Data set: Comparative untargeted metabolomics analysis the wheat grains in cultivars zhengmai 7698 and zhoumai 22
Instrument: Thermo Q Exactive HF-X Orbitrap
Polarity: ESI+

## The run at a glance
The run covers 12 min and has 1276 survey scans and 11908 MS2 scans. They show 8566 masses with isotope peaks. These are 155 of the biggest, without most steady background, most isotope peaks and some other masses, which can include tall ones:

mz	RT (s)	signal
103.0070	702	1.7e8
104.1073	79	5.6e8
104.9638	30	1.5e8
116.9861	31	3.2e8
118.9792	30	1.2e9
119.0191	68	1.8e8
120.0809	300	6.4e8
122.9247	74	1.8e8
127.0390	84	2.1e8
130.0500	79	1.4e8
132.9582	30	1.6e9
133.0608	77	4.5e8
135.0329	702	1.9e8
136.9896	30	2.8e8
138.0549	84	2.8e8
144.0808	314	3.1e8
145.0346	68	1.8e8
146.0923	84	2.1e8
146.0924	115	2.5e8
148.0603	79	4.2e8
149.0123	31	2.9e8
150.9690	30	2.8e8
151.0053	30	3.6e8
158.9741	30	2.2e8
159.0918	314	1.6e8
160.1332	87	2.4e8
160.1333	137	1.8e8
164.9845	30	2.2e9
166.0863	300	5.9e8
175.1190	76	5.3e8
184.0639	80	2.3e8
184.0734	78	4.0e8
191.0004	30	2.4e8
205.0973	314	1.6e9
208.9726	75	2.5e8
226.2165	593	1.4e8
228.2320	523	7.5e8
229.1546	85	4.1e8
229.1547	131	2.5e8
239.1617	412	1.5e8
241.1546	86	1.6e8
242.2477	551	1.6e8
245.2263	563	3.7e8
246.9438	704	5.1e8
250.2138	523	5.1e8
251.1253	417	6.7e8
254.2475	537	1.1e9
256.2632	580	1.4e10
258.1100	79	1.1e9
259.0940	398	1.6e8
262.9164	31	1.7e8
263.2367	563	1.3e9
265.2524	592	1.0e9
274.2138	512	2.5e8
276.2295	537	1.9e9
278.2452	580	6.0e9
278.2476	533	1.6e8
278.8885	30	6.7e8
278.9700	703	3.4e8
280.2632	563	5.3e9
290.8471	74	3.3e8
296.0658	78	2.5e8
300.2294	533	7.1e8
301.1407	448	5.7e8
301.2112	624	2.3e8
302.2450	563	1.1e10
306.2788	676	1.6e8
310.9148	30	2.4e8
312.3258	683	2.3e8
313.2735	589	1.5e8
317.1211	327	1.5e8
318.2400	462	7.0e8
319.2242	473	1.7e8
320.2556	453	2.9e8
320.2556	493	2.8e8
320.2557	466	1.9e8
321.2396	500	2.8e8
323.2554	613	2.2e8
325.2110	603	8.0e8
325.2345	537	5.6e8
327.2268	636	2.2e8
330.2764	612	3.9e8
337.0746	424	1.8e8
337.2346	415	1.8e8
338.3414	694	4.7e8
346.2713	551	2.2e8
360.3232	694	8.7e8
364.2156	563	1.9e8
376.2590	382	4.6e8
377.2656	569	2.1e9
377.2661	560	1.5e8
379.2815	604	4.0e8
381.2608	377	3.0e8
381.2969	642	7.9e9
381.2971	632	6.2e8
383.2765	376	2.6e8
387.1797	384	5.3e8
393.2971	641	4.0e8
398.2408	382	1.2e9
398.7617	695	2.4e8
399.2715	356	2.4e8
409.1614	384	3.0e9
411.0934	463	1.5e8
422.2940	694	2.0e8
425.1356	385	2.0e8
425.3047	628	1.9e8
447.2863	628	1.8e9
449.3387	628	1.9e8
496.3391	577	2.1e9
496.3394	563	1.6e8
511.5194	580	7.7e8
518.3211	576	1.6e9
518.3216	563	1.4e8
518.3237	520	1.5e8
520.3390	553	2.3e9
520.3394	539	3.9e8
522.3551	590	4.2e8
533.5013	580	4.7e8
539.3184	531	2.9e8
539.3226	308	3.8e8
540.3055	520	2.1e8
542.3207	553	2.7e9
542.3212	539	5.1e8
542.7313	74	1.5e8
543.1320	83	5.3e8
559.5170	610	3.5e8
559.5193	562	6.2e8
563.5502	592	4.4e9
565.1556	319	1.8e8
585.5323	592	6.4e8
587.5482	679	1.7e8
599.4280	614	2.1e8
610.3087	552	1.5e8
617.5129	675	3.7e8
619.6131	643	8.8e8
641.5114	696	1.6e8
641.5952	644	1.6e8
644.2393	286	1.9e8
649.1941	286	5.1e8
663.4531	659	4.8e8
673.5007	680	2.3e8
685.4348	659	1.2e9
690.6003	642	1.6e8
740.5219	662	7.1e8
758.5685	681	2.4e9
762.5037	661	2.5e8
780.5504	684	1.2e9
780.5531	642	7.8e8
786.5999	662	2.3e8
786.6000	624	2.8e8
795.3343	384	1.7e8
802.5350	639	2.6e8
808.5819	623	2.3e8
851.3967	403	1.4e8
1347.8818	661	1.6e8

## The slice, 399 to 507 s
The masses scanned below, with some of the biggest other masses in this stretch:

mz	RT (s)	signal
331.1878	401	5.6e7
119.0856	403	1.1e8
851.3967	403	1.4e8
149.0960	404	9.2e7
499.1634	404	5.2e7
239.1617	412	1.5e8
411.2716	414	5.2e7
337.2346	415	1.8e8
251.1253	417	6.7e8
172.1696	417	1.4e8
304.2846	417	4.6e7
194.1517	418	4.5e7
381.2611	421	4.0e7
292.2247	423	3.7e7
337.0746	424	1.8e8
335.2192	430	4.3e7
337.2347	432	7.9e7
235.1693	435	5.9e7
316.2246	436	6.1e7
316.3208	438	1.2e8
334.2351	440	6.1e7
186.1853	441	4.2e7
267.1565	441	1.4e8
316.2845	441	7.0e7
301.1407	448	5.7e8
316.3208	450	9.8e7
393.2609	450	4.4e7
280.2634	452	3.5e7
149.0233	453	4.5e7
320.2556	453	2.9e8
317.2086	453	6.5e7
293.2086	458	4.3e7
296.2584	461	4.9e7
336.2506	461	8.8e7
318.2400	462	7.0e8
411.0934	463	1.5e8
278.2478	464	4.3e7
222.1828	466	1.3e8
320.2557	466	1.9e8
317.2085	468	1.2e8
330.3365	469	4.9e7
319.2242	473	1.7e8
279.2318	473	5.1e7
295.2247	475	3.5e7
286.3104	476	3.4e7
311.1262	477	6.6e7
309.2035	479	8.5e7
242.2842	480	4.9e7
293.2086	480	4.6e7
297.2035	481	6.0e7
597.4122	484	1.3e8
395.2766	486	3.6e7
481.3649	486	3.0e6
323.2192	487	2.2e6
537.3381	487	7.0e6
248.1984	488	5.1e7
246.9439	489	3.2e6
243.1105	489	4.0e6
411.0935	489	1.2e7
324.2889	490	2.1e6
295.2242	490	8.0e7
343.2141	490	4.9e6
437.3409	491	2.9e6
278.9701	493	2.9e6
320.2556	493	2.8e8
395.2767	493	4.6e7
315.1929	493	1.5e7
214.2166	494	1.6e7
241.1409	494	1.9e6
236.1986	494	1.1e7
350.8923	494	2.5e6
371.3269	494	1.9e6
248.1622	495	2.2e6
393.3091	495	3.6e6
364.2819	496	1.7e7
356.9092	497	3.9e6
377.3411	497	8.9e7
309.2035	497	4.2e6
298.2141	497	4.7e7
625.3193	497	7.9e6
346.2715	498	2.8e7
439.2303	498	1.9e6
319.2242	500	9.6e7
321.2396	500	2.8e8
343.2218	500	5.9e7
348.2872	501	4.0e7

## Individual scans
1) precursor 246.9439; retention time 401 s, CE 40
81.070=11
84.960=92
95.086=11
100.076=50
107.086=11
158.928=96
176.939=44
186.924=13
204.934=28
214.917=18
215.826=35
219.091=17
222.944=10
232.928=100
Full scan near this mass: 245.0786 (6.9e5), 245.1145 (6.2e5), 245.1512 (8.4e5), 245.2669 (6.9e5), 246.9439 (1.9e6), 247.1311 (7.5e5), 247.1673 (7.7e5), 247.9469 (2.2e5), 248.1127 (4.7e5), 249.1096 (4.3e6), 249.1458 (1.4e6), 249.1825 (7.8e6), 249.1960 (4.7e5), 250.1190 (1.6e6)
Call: Likely inorganic or metal-containing ion. (p = 0.80)

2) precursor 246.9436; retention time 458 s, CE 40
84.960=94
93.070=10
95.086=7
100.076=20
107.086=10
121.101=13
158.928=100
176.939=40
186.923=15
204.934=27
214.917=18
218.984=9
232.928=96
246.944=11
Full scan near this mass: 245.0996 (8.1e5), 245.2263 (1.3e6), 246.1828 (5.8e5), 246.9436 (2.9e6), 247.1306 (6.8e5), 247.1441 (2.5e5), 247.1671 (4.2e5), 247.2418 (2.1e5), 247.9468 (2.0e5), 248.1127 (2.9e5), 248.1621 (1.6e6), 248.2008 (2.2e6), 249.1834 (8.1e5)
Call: Likely inorganic or metal-containing ion. (p = 0.80)

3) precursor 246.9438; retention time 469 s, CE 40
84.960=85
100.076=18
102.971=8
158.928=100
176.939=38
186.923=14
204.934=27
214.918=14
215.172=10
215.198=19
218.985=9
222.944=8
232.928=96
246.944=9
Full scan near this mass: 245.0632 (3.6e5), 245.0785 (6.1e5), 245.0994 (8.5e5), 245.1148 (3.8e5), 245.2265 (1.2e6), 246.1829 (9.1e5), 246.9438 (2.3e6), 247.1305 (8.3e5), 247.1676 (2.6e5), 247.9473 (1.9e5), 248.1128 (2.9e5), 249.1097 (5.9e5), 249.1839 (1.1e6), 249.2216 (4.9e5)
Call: Likely inorganic or metal-containing ion. (p = 0.80)

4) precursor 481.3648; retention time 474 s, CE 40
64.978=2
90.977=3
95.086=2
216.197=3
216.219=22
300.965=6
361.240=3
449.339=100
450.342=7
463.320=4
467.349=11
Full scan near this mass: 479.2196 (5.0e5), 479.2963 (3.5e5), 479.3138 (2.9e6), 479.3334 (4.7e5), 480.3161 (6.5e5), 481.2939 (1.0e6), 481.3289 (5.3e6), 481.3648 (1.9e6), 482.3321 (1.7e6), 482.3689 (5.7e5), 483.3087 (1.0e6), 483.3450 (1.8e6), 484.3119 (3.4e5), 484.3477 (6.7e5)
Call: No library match. Tentative formulas, best first: C27H49N2O5+, score 0.12. Precursor loses CH4O to 449.339. The spectrum may be mixed.

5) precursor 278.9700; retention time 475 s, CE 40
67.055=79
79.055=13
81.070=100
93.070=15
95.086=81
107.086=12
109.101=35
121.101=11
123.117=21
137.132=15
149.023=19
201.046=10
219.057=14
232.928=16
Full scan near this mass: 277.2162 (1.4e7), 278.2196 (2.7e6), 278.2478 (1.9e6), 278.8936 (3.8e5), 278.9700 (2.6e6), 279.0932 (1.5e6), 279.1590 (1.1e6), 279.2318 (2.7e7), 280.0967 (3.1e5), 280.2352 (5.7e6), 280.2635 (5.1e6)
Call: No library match. Formula: undetermined. Low-mass fragments fit 67.055 C5H7+. The spectrum may be mixed.

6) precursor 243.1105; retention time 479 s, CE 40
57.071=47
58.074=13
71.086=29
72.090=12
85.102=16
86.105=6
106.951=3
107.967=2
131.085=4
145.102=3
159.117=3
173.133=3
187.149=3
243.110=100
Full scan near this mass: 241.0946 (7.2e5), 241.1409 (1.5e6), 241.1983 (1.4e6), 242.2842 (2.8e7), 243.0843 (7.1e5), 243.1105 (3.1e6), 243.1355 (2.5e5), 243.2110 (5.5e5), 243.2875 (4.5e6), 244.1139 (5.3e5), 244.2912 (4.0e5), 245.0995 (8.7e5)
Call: [M+Na]+ of C12H16N2O2; best candidate, uncertain: O=c1cccc2n1CC1CC2CN(CO)C1. This ion alone may not settle the call. (p = 0.62) The spectrum may be mixed.
Annotated peaks: 57.071 C4H9+ (C8H7N2NaO2 lost); 71.086 C5H11+ (C7H5N2NaO2 lost); 85.102 C6H13+ (C6H3N2NaO2 lost); 131.085 C10H11+ (C2H5N2NaO2 lost); 145.102 C11H13+ (CH3N2NaO2 lost); 159.117 C12H15+ (HN2NaO2 lost); 243.110 precursor

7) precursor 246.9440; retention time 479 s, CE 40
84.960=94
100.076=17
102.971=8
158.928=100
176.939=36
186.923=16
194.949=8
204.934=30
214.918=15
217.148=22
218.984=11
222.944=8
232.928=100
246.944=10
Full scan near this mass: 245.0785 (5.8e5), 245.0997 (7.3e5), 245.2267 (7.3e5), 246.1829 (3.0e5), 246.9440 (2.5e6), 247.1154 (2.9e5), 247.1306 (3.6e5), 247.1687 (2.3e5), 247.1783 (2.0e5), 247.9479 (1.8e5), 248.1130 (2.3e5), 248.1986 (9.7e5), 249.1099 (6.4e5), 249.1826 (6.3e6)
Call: Likely inorganic or metal-containing ion. (p = 0.80)

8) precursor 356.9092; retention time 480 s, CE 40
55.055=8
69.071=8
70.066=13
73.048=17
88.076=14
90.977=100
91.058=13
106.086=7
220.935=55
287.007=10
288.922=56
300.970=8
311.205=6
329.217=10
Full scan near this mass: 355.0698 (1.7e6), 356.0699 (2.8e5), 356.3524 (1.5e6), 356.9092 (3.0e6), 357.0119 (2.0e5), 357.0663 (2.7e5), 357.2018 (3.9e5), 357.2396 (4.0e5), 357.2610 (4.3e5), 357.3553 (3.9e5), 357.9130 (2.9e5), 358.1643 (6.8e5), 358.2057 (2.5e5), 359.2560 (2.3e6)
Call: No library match. Formula: undetermined. Low-mass fragments fit 106.086 C4H12NO2+, 88.076 C4H10NO+, 70.066 C4H8N+, 69.071 C5H9+, 55.055 C4H7+. The spectrum may be mixed.

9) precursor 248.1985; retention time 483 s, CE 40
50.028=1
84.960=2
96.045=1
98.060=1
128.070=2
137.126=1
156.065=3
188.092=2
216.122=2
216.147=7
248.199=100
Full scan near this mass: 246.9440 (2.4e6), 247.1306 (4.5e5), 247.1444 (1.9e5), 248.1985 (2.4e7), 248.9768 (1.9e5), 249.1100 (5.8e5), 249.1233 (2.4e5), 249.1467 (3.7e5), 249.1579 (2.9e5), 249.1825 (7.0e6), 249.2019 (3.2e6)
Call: The ion is C14H27NNaO+. This ion alone may not settle the call.

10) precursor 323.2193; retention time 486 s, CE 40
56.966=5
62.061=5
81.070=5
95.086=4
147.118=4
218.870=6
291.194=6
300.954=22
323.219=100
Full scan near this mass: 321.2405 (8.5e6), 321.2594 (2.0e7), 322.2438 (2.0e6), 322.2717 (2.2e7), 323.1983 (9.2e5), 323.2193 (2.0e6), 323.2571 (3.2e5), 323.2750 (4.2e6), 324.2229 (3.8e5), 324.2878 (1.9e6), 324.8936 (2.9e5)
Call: The ion is C17H32NaO4+. This ion alone may not settle the call. The spectrum may be mixed.

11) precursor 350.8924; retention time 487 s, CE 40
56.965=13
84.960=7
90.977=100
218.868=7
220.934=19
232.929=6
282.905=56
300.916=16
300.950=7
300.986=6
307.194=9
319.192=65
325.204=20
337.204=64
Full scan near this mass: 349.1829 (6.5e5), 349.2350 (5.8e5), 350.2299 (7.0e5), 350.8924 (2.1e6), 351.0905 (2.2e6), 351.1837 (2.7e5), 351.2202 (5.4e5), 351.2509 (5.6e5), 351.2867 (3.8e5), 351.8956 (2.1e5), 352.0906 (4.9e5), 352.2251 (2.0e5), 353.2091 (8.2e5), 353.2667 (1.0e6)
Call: Likely inorganic or metal-containing ion. (p = 0.80) The spectrum may be mixed.

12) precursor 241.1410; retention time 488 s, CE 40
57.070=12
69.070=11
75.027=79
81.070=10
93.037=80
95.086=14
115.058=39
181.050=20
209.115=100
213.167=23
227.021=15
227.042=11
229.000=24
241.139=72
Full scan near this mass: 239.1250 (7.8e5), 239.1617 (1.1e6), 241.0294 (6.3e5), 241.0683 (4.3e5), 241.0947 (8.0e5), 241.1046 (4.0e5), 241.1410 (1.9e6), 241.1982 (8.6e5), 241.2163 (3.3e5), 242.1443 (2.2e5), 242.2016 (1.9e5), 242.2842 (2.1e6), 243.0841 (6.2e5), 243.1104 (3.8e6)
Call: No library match. Formula: undetermined. Precursor loses CH4O to 209.115. Low-mass fragments fit 69.070 C5H9+, 57.070 C4H9+. The spectrum may be mixed.

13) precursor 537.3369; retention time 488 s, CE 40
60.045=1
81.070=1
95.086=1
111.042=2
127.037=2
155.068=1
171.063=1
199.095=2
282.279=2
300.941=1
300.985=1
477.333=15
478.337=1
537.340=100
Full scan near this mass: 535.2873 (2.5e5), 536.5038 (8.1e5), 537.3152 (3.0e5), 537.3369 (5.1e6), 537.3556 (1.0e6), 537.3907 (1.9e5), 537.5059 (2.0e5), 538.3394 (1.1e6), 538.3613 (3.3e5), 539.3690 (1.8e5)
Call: Best ion formula, uncertain: C28H50NaO8+. A better scan would help confirm this.

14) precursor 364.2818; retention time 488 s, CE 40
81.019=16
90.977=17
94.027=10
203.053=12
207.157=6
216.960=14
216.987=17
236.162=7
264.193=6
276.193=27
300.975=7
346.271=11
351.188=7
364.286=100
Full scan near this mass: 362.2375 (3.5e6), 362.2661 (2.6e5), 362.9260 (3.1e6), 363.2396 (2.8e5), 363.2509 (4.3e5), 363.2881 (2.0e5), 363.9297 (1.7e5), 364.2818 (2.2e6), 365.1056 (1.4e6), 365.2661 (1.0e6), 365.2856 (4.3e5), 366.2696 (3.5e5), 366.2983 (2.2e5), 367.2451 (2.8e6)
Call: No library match. Formula: undetermined. Precursor loses H2O to 346.271.

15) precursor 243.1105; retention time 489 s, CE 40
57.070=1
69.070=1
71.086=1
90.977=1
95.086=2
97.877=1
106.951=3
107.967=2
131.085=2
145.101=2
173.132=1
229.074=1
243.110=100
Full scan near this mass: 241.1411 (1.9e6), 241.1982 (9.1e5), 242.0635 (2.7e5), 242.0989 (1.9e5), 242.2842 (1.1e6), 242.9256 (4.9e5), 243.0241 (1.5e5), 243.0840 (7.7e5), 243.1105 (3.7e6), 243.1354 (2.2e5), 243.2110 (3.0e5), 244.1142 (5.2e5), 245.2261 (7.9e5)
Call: The ion is C12H16N2NaO2+. This ion alone may not settle the call.

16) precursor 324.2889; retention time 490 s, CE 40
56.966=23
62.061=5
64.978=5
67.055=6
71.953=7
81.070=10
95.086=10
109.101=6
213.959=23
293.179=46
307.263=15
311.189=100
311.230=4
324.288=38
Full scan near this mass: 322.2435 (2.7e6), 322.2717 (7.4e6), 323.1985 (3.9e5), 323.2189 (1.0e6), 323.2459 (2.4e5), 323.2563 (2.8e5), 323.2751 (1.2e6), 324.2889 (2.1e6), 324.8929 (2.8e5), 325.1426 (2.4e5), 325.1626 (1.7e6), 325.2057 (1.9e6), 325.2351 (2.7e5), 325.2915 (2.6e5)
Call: The ion is C20H38NO2+. A better scan would help confirm this. Much of the strong signal is not assigned to this ion.

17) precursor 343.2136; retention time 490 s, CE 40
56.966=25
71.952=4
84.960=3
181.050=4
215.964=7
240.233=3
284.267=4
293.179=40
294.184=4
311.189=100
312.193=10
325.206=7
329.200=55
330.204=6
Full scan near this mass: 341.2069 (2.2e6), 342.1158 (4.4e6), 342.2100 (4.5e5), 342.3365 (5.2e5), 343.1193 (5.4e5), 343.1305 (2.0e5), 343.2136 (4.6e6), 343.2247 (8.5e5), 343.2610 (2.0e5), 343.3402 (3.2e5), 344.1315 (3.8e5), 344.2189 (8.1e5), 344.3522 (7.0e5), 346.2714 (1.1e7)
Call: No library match. Tentative formulas, best first: C17H32N2O3P+, score 0.13. Precursor loses CH4O to 311.189.

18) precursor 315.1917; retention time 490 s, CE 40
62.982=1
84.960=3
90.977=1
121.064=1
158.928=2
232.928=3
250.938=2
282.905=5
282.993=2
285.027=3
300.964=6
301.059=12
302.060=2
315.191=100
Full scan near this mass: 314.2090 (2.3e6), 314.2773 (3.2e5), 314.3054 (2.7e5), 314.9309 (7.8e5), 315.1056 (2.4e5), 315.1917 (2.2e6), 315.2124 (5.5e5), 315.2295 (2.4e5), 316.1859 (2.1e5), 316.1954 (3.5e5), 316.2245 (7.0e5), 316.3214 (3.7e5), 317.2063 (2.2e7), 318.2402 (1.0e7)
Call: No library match. Formula: undetermined.

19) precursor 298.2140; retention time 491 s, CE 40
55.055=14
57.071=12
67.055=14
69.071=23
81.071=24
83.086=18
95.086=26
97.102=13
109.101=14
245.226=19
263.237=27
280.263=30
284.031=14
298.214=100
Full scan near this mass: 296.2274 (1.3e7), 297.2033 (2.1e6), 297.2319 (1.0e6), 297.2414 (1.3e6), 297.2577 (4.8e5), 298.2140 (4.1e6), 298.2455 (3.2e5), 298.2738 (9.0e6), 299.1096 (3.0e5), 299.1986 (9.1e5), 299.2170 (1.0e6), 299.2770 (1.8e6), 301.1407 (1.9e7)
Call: Likely formula C18H29NO ([M+Na]+, ion C18H29NNaO+). This ion alone may not settle the call. (p = 0.81) The spectrum may be mixed.
Annotated peaks: 55.055 C4H7+; 57.071 C4H9+; 67.055 C5H7+; 69.071 C5H9+; 81.071 C6H9+; 83.086 C6H11+; 95.086 C7H11+; 97.102 C7H13+; 109.101 C8H13+ (C10H16NNaO lost); 245.226 C18H29+ (NNaO lost); 298.214 precursor

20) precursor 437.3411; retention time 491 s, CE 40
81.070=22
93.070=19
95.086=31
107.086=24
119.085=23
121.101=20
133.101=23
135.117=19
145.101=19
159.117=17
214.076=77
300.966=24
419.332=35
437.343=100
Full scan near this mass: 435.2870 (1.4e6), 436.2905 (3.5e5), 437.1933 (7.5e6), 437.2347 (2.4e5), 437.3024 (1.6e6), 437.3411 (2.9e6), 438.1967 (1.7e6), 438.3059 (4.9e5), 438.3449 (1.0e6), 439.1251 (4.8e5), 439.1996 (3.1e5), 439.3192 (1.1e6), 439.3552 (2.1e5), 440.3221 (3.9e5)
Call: The ion is C30H45O2+. (p = 1.00) The spectrum may be mixed.
Annotated peaks: 81.070 C6H9+; 93.070 C7H9+; 95.086 C7H11+; 107.086 C8H11+; 119.085 C9H11+; 121.101 C9H13+; 133.101 C10H13+; 135.117 C10H15+; 145.101 C11H13+; 159.117 C12H15+; 419.332 C30H43O+ (H2O lost); 437.343 precursor

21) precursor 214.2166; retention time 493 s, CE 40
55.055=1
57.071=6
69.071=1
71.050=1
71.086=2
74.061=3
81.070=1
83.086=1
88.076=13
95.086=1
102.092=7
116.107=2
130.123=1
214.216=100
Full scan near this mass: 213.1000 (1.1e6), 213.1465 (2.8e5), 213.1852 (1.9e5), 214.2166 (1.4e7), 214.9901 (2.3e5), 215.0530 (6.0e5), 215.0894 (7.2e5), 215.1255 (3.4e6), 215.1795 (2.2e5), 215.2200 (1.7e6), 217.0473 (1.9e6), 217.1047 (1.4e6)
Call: Tentatively Tridecanamide, CCCCCCCCCCCCC(N)=O or a related isomer (C13H27NO, [M+H]+). (p = 0.67). Class: Fatty Acyls.
Annotated peaks: 55.055 C4H7+ (C9H21NO lost); 57.071 C4H9+ (C9H19NO lost); 69.071 C5H9+ (C8H19NO lost); 71.050 C4H7O+ (C9H21N lost); 71.086 C5H11+ (C8H17NO lost); 74.061 C3H8NO+ (C10H20 lost); 81.070 C6H9+; 83.086 C6H11+ (C7H17NO lost); 88.076 C4H10NO+ (C9H18 lost); 95.086 C7H11+; 102.092 C5H12NO+ (C8H16 lost); 116.107 C6H14NO+ (C7H14 lost); 130.123 C7H16NO+ (C6H12 lost); 214.216 precursor

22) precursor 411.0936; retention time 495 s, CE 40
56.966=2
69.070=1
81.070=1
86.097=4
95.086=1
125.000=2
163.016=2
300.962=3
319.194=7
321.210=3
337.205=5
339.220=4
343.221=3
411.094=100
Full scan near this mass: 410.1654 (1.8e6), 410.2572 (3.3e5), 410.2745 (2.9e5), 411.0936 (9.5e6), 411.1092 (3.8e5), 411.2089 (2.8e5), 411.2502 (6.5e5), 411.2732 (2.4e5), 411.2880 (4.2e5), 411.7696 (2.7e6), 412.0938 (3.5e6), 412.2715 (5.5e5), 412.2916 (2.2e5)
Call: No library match. Formula: undetermined. Low-mass fragments fit 95.086 C7H11+, 86.097 C5H12N+, 81.070 C6H9+, 69.070 C5H9+.

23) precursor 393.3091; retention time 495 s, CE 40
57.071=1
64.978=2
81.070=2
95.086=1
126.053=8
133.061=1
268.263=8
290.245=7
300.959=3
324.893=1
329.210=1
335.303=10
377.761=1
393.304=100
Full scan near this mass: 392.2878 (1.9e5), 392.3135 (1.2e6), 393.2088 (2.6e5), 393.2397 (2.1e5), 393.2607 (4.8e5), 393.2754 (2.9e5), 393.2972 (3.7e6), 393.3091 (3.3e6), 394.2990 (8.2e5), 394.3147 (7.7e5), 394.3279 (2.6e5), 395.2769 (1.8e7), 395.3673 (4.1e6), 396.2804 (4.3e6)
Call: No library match. Formula: undetermined. Low-mass fragments fit 95.086 C7H11+, 81.070 C6H9+, 57.071 C4H9+. The spectrum may be mixed.

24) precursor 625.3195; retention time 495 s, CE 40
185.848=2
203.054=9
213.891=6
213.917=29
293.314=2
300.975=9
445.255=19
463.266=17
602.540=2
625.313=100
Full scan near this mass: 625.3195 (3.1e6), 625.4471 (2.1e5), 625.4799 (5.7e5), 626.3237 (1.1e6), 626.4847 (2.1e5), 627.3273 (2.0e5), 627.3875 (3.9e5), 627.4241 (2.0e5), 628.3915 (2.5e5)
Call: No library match. Formula: undetermined. Precursor loses C6H10O5 to 463.266, C6H12O6 to 445.255.

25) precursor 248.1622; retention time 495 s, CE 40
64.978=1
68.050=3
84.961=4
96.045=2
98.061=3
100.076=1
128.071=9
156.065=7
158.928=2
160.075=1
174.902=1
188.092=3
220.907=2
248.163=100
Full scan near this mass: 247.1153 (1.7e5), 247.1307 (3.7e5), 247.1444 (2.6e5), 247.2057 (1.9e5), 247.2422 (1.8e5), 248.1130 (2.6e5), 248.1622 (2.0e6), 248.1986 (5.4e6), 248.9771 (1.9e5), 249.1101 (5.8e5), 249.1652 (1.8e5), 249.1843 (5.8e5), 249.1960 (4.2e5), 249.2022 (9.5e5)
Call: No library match. Formula: undetermined. Low-mass fragments fit 128.071 C6H10NO2+, 100.076 C5H10NO+, 98.061 C5H8NO+, 96.045 C5H6NO+, 68.050 C4H6N+. The spectrum may be mixed.

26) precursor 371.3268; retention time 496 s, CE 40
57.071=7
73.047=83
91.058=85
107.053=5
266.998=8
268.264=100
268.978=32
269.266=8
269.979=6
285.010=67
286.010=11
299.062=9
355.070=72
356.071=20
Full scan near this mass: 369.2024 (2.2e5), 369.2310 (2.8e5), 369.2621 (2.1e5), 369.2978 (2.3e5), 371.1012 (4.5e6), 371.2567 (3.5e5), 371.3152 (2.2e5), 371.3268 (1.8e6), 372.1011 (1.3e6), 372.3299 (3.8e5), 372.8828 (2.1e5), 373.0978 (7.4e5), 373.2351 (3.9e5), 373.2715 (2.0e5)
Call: Likely siloxane background ion. (p = 0.95) The spectrum may be mixed.

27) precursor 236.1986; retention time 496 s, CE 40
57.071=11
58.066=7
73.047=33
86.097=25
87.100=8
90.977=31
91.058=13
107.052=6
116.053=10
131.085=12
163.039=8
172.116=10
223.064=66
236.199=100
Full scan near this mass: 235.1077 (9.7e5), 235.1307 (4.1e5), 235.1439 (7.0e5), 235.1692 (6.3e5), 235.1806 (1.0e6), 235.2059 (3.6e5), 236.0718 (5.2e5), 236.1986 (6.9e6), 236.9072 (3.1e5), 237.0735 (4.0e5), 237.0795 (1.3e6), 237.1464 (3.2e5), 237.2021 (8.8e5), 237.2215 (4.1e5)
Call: Elutes with scan 21, and together they fit one molecule, C13H27NO, as [M+H]+ there and [M+Na]+ here. The ion is then C13H27NNaO+.

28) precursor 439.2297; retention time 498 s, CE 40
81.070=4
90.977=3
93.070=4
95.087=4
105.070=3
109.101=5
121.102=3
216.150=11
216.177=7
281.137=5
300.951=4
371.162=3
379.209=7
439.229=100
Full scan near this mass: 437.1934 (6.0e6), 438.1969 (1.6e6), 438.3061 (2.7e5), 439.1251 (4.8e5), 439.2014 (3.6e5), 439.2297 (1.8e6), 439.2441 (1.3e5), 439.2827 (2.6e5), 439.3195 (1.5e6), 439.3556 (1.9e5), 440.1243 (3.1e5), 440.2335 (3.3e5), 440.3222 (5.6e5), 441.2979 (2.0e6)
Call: Best ion formula, uncertain: C21H36NaO8+. (p = 0.56) The spectrum may be mixed.
Annotated peaks: 81.070 C6H9+; 93.070 C7H9+; 95.087 C7H11+; 105.070 C8H9+; 109.101 C8H13+; 121.102 C9H13+; 281.137 C13H22NaO5+ (C8H14O3 lost); 379.209 C19H32NaO6+ (C2H4O2 lost); 439.229 precursor

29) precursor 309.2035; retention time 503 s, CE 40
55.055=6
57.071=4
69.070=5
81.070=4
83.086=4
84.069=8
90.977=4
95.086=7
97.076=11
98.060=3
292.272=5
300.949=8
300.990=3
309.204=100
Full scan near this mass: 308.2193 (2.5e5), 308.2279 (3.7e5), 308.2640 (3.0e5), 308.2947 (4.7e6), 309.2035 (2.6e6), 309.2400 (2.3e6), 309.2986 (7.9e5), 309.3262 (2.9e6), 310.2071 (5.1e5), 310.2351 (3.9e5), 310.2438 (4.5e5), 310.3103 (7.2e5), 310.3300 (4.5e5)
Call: Best ion formula, uncertain: C16H30NaO4+. A better scan would help confirm this. The spectrum may be mixed.

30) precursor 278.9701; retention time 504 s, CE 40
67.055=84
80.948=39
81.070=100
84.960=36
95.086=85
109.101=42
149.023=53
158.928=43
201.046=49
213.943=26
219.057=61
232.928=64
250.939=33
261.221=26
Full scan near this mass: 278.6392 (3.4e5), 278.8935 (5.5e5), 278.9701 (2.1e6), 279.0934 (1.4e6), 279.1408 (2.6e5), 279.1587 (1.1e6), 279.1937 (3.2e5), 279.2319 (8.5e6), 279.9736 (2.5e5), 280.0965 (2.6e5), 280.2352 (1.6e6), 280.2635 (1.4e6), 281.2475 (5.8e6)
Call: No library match. Formula: undetermined. Precursor loses C2H4 to 250.939, C2H6O to 232.928. Low-mass fragments fit 67.055 C5H7+. The spectrum may be mixed.

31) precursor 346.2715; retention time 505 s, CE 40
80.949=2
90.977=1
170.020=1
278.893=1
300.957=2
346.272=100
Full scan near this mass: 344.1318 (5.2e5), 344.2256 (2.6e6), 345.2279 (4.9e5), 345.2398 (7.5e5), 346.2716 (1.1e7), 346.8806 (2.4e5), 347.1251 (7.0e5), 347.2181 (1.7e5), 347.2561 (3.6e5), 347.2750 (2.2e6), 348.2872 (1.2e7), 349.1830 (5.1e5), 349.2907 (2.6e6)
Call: The ion is C20H37NNaO2+. This ion alone may not settle the call.

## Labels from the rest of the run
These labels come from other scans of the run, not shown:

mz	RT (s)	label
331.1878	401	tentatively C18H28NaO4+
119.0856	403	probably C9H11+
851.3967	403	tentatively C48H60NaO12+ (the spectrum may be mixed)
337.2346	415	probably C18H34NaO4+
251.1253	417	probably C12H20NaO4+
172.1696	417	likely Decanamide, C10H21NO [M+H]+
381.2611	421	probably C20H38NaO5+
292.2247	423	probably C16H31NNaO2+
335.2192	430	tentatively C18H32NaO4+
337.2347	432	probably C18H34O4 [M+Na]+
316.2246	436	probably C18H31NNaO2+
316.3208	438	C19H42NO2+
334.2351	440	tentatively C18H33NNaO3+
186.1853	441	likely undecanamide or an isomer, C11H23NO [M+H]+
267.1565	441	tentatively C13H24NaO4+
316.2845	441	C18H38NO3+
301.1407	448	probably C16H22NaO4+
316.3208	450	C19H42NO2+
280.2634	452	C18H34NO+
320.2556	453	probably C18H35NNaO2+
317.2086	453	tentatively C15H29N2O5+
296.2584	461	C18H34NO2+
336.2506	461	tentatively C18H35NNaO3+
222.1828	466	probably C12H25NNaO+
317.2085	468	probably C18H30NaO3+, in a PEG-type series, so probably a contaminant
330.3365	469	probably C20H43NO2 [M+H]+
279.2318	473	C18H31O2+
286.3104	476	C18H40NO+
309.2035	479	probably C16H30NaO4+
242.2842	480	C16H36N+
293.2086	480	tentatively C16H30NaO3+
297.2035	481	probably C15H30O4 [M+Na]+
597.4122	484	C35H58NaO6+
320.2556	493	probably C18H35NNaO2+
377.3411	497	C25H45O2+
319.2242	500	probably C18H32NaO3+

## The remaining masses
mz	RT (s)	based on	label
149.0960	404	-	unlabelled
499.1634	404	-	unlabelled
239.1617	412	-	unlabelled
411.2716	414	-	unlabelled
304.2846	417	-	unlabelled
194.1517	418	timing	probably [M+Na]+ of the molecule that gives 172.1696 (likely Decanamide)
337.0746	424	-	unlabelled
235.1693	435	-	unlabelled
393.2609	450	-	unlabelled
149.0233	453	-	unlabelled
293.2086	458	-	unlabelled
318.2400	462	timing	probably [M+Na]+ of the molecule that gives 296.2584 (C18H33NO2)
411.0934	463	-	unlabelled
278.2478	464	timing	probably [M+H-H2O]+ of the molecule that gives 296.2584 (C18H33NO2)
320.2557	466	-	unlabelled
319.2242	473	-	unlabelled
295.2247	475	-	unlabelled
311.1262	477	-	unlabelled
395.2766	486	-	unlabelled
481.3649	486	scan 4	unlabelled
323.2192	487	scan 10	probably C17H32NaO4+ (the spectrum may be mixed)
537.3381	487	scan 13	tentatively C28H50NaO8+
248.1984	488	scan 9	probably C14H27NNaO+
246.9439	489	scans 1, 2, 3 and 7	probably an inorganic or metal-containing ion
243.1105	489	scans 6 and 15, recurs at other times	tentatively O=c1cccc2n1CC1CC2CN(CO)C1, C12H16N2O2 [M+Na]+ (the spectrum may be mixed) (perhaps background, or a peak's tail)
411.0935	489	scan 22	unlabelled
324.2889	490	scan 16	probably C20H38NO2+ (the spectrum may be mixed)
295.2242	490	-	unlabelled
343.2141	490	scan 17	unlabelled
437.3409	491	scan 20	C30H45O2+ (the spectrum may be mixed)
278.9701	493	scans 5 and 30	unlabelled
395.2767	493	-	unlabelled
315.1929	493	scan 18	unlabelled
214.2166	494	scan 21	tentatively Tridecanamide or an isomer, C13H27NO [M+H]+
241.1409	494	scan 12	unlabelled
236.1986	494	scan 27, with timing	probably [M+Na]+ of the molecule that gives 214.2166 (tentatively Tridecanamide or an isomer)
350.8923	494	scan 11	probably an inorganic or metal-containing ion
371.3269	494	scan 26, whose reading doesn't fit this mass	unlabelled
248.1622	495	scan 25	unlabelled
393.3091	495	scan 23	unlabelled
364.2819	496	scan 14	unlabelled
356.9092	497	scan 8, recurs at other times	unlabelled (perhaps background, or a peak's tail)
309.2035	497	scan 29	tentatively C16H30NaO4+ (the spectrum may be mixed)
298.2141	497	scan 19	probably C18H29NO [M+Na]+ (the spectrum may be mixed)
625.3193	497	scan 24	unlabelled
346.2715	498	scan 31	probably C20H37NNaO2+
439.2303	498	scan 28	tentatively C21H36NaO8+ (the spectrum may be mixed)
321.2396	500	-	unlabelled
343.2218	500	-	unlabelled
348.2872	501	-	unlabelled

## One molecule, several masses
- At 417 s, 2 masses probably come from one molecule, likely Decanamide (C10H21NO): 172.1696 [M+H]+ and 194.1517 [M+Na]+.
- At 461 s, 3 masses probably come from one molecule, C18H33NO2: 296.2584 [M+H]+, 318.2400 [M+Na]+ and 278.2478 [M+H-H2O]+.
- At 494 s, 2 masses probably come from one molecule, tentatively Tridecanamide or an isomer (C13H27NO): 214.2166 [M+H]+ and 236.1986 [M+Na]+.